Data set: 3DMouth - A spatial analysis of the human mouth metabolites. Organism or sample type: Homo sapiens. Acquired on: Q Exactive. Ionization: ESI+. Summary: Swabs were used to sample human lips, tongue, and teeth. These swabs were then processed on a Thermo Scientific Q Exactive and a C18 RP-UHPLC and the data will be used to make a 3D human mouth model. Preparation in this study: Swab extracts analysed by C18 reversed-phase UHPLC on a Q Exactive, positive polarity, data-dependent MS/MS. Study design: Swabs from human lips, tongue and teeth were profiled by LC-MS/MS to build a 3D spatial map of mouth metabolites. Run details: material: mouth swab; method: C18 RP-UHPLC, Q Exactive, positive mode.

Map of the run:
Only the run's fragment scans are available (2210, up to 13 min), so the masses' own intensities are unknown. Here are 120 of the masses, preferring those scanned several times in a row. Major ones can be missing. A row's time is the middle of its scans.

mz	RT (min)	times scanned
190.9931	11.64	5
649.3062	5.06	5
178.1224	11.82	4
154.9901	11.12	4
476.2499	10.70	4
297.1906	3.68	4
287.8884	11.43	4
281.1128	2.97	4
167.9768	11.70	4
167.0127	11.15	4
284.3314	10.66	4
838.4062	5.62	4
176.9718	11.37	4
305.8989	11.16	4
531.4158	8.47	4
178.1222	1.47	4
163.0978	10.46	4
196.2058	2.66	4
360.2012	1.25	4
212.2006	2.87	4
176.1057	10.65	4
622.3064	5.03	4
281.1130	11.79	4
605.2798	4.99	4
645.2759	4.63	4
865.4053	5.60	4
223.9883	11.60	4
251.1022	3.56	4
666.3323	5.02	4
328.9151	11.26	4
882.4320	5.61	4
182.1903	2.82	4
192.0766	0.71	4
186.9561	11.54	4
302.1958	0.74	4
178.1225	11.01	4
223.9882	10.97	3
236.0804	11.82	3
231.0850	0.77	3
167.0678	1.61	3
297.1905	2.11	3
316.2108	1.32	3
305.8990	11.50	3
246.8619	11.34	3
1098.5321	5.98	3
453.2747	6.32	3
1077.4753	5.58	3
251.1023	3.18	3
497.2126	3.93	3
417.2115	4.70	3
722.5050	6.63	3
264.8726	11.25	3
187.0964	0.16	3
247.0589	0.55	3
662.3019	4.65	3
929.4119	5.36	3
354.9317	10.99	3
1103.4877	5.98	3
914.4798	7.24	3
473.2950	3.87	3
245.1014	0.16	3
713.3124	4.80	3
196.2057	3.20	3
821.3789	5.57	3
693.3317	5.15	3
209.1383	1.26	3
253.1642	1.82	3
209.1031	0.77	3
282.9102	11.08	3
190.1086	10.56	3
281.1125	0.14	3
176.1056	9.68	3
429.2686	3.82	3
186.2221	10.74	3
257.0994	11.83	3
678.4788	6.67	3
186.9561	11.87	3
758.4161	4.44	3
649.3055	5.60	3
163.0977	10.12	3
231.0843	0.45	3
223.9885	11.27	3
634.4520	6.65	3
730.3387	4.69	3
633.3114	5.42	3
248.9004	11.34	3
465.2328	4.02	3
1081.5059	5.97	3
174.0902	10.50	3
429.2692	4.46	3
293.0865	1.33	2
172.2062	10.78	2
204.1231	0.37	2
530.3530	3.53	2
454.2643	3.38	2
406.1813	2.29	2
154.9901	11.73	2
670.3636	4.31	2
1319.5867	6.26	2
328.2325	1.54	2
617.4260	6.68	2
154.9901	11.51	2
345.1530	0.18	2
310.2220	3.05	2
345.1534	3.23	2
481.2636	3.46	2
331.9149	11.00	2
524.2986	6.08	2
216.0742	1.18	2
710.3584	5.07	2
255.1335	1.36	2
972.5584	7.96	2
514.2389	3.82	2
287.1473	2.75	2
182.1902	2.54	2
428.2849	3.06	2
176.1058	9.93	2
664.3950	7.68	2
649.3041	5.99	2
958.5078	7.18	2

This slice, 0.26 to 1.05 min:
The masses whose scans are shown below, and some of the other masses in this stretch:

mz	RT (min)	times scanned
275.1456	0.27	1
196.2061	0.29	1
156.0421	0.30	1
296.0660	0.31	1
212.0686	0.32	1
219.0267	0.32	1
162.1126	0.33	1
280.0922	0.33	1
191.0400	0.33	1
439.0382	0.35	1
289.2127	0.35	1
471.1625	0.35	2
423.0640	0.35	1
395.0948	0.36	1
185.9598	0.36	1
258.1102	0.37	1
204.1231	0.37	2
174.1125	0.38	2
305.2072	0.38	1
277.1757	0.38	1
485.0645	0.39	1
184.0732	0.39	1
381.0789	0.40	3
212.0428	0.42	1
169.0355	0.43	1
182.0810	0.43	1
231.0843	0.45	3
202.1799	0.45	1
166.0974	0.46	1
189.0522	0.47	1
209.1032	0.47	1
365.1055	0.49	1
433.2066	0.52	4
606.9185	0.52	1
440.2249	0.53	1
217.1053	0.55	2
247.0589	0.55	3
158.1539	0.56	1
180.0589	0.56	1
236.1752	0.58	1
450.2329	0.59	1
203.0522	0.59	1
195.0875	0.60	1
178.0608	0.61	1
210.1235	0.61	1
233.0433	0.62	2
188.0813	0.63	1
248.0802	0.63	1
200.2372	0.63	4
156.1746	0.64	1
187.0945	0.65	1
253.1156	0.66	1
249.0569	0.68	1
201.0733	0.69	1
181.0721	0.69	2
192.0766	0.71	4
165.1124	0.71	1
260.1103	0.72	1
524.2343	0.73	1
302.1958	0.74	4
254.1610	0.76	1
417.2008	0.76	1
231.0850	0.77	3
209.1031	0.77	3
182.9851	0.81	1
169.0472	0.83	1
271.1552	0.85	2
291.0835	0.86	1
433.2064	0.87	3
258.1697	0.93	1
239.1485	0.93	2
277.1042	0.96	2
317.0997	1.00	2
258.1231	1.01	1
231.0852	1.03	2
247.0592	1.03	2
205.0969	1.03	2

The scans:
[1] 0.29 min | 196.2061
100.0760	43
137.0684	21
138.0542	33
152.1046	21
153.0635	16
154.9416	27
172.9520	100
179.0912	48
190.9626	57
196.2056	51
Tentative composition C13H26N+.

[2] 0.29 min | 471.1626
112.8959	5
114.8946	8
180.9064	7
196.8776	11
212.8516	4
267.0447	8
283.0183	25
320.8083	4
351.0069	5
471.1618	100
Tentative composition C20H32KO10+. This ion alone may not settle the call.

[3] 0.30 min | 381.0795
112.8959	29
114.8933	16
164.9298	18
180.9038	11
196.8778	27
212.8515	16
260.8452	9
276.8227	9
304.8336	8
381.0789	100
Likely inorganic or metal-containing ion. This scan alone may not settle the call.

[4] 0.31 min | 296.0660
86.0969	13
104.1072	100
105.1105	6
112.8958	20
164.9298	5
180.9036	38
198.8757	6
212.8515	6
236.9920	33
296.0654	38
Fragment formulas: 236.9920 C5H11KO6P+, 104.1072 C5H14NO+. Likely Glycero-3-phosphocholine, C[N+](C)(C)CCOP(=O)([O-])OCC(O)CO (C8H20NO6P, [M+K]+).
Candidates for C8H20NO6P [M+K]+, with the chance of each:
  Glycero-3-phosphocholine, C[N+](C)(C)CCOP(=O)([O-])OCC(O)CO, p=88%
  other, p=12%

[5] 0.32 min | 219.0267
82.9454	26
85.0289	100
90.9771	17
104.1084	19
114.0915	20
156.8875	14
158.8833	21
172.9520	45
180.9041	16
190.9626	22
By mass alone: 85.0289 C4H5O2+.

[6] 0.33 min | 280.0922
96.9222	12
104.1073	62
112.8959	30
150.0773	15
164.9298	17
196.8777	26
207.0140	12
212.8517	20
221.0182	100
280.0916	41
Appears at about the same time as scan 4, and together they fit one molecule, C8H20NO6P, as [M+K]+ there and [M+Na]+ here. [M+Na]+ of C8H20NO6P; probably Glycero-3-phosphocholine, C[N+](C)(C)CCOP(=O)([O-])OCC(O)CO or a near isomer. This ion alone may not settle the call.

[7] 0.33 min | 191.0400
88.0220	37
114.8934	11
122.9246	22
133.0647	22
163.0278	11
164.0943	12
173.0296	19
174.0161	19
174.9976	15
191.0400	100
Losses from the precursor: H2O to 173.0296.

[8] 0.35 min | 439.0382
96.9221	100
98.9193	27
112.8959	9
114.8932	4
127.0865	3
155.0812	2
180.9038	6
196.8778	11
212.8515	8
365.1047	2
Likely inorganic or metal-containing ion. This scan alone may not settle the call.

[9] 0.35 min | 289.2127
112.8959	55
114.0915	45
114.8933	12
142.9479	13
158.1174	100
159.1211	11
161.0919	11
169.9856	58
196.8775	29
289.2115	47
Likely formula C14H28N2O4 ([M+H]+, ion C14H29N2O4+).

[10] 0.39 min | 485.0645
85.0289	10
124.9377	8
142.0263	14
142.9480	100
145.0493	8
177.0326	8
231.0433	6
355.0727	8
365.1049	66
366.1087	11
By mass alone: 85.0289 C4H5O2+.

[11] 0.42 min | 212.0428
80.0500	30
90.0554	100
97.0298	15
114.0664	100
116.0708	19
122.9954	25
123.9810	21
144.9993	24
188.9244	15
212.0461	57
Assigned product ions: 114.0664 C4H8N3O+, 90.0554 C3H8NO2+. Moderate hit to Phosphocreatine, CN(CC(=O)O)C(=N)NP(=O)(O)O; C4H10N3O5P as [M+H]+. The formula is firmer than the structure.

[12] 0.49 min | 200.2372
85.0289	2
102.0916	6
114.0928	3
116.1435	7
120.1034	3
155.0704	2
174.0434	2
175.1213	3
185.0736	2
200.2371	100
Composition C13H30N+; not identified further.

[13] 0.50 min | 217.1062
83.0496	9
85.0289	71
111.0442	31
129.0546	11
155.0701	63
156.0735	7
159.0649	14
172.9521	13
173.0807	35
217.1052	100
Ranked ion formulas (unconfirmed): C10H17O5+, score 0.74. Top candidate: [M+H]+ of C10H16O5. Under C10H17O5+: peaks explained: 159.0649 C7H11O4+, 129.0546 C6H9O3+, 111.0442 C6H7O2+, 85.0289 C4H5O2+.

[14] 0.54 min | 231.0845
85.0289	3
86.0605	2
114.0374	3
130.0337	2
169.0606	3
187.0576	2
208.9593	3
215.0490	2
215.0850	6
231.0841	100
Tentative composition C9H12N4NaO2+. This scan alone may not settle the call.

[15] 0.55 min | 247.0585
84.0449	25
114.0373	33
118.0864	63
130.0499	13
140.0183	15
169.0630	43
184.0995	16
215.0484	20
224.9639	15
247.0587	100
By mass alone: 130.0499 C5H8NO3+, 118.0864 C5H12NO2+, 84.0449 C4H6NO+. Possible markers: 84.0449 (glutamate or glutamine fragment).

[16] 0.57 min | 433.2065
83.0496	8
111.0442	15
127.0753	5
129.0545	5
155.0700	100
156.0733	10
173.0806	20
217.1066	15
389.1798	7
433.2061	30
Fragments: 217.1066 C10H17O5+, 111.0442 C6H7O2+. Tentatively 1,4,7,14,17,20-hexaoxacyclohexacosane-8,13,21,26-tetrone, O=C1CCCCC(=O)OCCOCCOC(=O)CCCCC(=O)OCCOCCO1 (C20H32O10, [M+H]+).
Candidates for C20H32O10 [M+H]+, with the chance of each:
  1,4,7,14,17,20-hexaoxacyclohexacosane-8,13,21,26-tetrone, O=C1CCCCC(=O)OCCOCCOC(=O)CCCCC(=O)OCCOCCO1, p=67%
  other, p=33%

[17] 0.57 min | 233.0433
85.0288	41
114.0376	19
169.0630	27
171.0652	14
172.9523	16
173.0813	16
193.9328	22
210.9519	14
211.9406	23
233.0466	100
By mass alone: 85.0288 C4H5O2+.

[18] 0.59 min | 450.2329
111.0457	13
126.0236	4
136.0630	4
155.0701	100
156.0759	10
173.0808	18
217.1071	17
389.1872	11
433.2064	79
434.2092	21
Assigned product ions: 433.2064 C20H33O10+, 217.1071 C10H17O5+. Likely 1,4,7,14,17,20-hexaoxacyclohexacosane-8,13,21,26-tetrone, O=C1CCCCC(=O)OCCOCCOC(=O)CCCCC(=O)OCCOCCO1 (C20H32O10, [M+NH4]+).
Candidates for C20H32O10 [M+NH4]+, with the chance of each:
  1,4,7,14,17,20-hexaoxacyclohexacosane-8,13,21,26-tetrone, O=C1CCCCC(=O)OCCOCCOC(=O)CCCCC(=O)OCCOCCO1, p=73%
  other, p=27%

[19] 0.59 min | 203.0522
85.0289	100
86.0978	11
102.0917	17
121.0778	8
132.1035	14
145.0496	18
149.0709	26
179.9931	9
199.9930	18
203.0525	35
Unknown.

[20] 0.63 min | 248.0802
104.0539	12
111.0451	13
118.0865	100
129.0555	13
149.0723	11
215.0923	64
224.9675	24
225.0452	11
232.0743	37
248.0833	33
Tentative composition C10H15KN3O2+. This ion alone may not settle the call.

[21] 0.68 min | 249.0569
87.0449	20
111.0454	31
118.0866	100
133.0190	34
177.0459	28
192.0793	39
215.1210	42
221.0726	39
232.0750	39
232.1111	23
No confident match or formula.

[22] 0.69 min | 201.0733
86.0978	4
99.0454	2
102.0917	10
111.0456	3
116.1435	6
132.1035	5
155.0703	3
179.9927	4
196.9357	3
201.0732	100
No confident match or formula.

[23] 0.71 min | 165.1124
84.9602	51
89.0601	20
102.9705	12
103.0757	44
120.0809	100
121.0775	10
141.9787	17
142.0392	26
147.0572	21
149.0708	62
By mass alone: 120.0809 C8H10N+, 89.0601 C4H9O2+. Possible markers: 120.0809 (phenylalanine immonium), 89.0601 (polyethylene glycol unit).

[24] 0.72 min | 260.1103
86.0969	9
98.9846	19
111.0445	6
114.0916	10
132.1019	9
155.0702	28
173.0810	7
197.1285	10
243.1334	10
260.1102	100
By mass alone: 86.0969 C5H12N+. Possible markers: 86.0969 (leucine or isoleucine immonium).

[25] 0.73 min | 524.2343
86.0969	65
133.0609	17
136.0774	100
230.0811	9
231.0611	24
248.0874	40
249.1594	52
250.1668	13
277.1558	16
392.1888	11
Composition C23H34N5O9+; not identified further.

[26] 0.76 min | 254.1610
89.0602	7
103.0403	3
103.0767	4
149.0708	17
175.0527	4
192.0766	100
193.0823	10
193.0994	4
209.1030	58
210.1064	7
Tentative composition C10H24NO6+. The call may need more than this one scan. Some main peaks are unassigned, so the spectrum may be mixed.

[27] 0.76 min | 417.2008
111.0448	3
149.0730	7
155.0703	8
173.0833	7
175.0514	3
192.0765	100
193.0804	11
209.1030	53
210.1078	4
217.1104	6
Tentative composition C18H25N8O4+. This ion alone may not settle the call.

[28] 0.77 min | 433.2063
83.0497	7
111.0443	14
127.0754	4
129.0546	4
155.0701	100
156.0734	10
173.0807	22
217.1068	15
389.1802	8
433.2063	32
Fragment formulas: 389.1802 C18H29O9+, 217.1068 C10H17O5+, 111.0443 C6H7O2+, 83.0497 C5H7O+. Tentatively 1,4,7,14,17,20-hexaoxacyclohexacosane-8,13,21,26-tetrone, O=C1CCCCC(=O)OCCOCCOC(=O)CCCCC(=O)OCCOCCO1 (C20H32O10, [M+H]+).
Candidates for C20H32O10 [M+H]+, with the chance of each:
  1,4,7,14,17,20-hexaoxacyclohexacosane-8,13,21,26-tetrone, O=C1CCCCC(=O)OCCOCCOC(=O)CCCCC(=O)OCCOCCO1, p=67%
  other, p=33%

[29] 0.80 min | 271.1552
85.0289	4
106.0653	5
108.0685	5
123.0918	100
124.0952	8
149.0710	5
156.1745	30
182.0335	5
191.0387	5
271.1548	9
Assigned product ions: 149.0710 C8H9N2O+, 123.0918 C7H11N2+, 106.0653 C7H8N+. Tentative composition C15H19N4O+.
Candidates for C15H18N4O [M+H]+, with the chance of each:
  1,3-bis(5-amino-2-methylphenyl)urea, Cc1ccc(N)cc1NC(=O)Nc1cc(N)ccc1C, p=16%
  1,3-bis(3-amino-4-methylphenyl)urea, Cc1ccc(NC(=O)Nc2ccc(C)c(N)c2)cc1N, p=6%
  other, p=78%

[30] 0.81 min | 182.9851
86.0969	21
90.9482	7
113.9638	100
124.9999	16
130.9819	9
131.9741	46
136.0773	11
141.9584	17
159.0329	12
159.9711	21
Probably not a sample metabolite as such: iron adduct ion, FeC5H7N2O2+. This scan alone may not settle the call.

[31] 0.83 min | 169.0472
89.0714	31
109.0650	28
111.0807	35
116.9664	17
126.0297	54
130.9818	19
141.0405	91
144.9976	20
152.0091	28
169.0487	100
Tentative composition C6H10NaO4+. This scan alone may not settle the call.

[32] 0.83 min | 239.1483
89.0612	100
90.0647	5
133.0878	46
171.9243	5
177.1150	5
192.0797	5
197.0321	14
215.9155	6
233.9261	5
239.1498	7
Composition C10H23O6+; not identified further. This scan alone may not settle the call. Some main peaks are unassigned, so the spectrum may be mixed.

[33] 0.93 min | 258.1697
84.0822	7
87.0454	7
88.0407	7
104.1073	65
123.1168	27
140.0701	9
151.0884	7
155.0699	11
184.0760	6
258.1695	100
Tentative composition C13H24NO4+. This scan alone may not settle the call.

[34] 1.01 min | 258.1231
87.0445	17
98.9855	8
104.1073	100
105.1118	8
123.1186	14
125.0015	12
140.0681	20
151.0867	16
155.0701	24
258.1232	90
Tentative composition C12H17N3NaO2+. This ion alone may not settle the call.

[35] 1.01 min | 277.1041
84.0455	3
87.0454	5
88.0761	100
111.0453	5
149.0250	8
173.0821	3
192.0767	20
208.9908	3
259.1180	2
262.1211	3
Tentative composition C10H22KO6+. This ion alone may not settle the call. Some main peaks are unassigned, so the spectrum may be mixed.

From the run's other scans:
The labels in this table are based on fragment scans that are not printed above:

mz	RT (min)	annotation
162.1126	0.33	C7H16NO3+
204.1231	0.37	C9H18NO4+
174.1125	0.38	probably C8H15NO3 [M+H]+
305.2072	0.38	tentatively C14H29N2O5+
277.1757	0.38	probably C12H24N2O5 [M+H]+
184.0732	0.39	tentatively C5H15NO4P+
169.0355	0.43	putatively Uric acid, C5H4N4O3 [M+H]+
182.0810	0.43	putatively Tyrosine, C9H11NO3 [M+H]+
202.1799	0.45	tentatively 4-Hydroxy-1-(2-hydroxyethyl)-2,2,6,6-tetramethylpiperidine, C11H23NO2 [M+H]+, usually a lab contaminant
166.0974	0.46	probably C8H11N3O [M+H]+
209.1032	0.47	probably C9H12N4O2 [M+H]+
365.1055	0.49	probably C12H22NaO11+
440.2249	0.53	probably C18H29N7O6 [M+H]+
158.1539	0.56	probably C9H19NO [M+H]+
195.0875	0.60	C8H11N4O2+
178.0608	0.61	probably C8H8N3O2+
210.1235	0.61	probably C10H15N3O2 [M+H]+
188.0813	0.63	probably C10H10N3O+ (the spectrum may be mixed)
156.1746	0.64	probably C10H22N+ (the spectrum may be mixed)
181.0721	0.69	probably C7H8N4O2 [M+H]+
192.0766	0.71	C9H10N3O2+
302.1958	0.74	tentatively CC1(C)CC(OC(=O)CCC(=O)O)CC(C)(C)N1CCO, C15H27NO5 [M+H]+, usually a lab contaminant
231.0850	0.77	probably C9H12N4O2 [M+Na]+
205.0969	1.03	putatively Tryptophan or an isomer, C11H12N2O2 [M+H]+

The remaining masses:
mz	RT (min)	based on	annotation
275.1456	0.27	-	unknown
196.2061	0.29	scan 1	tentatively C13H26N+
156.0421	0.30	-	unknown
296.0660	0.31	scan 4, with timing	probably [M+K]+ of the molecule that gives 280.0922 (likely Glycero-3-phosphocholine or an isomer)
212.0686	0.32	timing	probably [M+K]+ of the molecule that gives 174.1125 (C8H15NO3)
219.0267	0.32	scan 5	unknown
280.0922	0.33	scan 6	likely Glycero-3-phosphocholine or an isomer, C8H20NO6P [M+Na]+
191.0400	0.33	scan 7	unknown
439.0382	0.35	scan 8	probably an inorganic or metal-containing ion
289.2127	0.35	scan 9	probably C14H28N2O4 [M+H]+
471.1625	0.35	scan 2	tentatively C20H32KO10+
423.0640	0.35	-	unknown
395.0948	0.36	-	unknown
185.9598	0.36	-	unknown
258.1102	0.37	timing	probably [M+H]+ of the molecule that gives 280.0922 (likely Glycero-3-phosphocholine or an isomer)
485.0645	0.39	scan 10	unknown
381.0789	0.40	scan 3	probably an inorganic or metal-containing ion
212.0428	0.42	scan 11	tentatively Phosphocreatine or an isomer, C4H10N3O5P [M+H]+
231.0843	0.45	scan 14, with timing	probably [M+Na]+ of the molecule that gives 209.1032 (C9H12N4O2)
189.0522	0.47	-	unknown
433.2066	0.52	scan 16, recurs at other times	tentatively 1,4,7,14,17,20-hexaoxacyclohexacosane-8,13,21,26-tetrone, C20H32O10 [M+H]+, usually a lab contaminant (perhaps background, or a peak's tail)
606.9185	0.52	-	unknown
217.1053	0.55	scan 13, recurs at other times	unknown (perhaps background, or a peak's tail)
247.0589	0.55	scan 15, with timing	probably [M+K]+ of the molecule that gives 209.1032 (C9H12N4O2)
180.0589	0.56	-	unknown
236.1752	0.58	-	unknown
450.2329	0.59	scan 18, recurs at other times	likely 1,4,7,14,17,20-hexaoxacyclohexacosane-8,13,21,26-tetrone, C20H32O10 [M+NH4]+, usually a lab contaminant (perhaps background, or a peak's tail)
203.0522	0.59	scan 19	unknown
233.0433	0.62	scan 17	unknown
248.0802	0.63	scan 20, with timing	probably [M+K]+ of the molecule that gives 210.1235 (C10H15N3O2)
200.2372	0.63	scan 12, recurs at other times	probably C13H30N+ (perhaps background, or a peak's tail)
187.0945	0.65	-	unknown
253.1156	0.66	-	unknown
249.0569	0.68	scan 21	unknown
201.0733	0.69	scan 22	unknown
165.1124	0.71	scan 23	unknown
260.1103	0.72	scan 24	unknown
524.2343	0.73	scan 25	C23H34N5O9+
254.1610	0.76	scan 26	tentatively C10H24NO6+ (the spectrum may be mixed)
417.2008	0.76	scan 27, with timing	probably [2M+H]+ of the molecule that gives 231.0850 (C9H12N4O2)
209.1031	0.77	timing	probably [M+H]+ of the molecule that gives 231.0850 (C9H12N4O2)
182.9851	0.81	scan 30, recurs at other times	probably an iron adduct ion (perhaps background, or a peak's tail)
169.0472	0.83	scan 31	tentatively C6H10NaO4+
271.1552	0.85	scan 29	tentatively C15H19N4O+
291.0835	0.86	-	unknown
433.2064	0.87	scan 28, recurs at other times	tentatively 1,4,7,14,17,20-hexaoxacyclohexacosane-8,13,21,26-tetrone, C20H32O10 [M+H]+, usually a lab contaminant (perhaps background, or a peak's tail)
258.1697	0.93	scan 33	tentatively C13H24NO4+
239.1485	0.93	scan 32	probably C10H23O6+ (the spectrum may be mixed)
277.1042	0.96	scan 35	tentatively C10H22KO6+ (the spectrum may be mixed)
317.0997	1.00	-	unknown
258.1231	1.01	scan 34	tentatively C12H17N3NaO2+
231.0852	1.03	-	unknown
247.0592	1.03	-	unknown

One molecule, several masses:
- At 0.33 min, 3 masses probably come from one molecule, likely Glycero-3-phosphocholine or an isomer (C8H20NO6P): 280.0922 [M+Na]+, 258.1102 [M+H]+ and 296.0660 [M+K]+.
- At 0.38 min, 2 masses probably come from one molecule, C8H15NO3: 174.1125 [M+H]+ and 212.0686 [M+K]+.
- At 0.47 min, 3 masses probably come from one molecule, C9H12N4O2: 209.1032 [M+H]+, 231.0843 [M+Na]+ and 247.0589 [M+K]+.
- At 0.61 min, 2 masses probably come from one molecule, C10H15N3O2: 210.1235 [M+H]+ and 248.0802 [M+K]+.
- At 0.77 min, 3 masses probably come from one molecule, C9H12N4O2: 231.0850 [M+Na]+, 209.1031 [M+H]+ and 417.2008 [2M+H]+.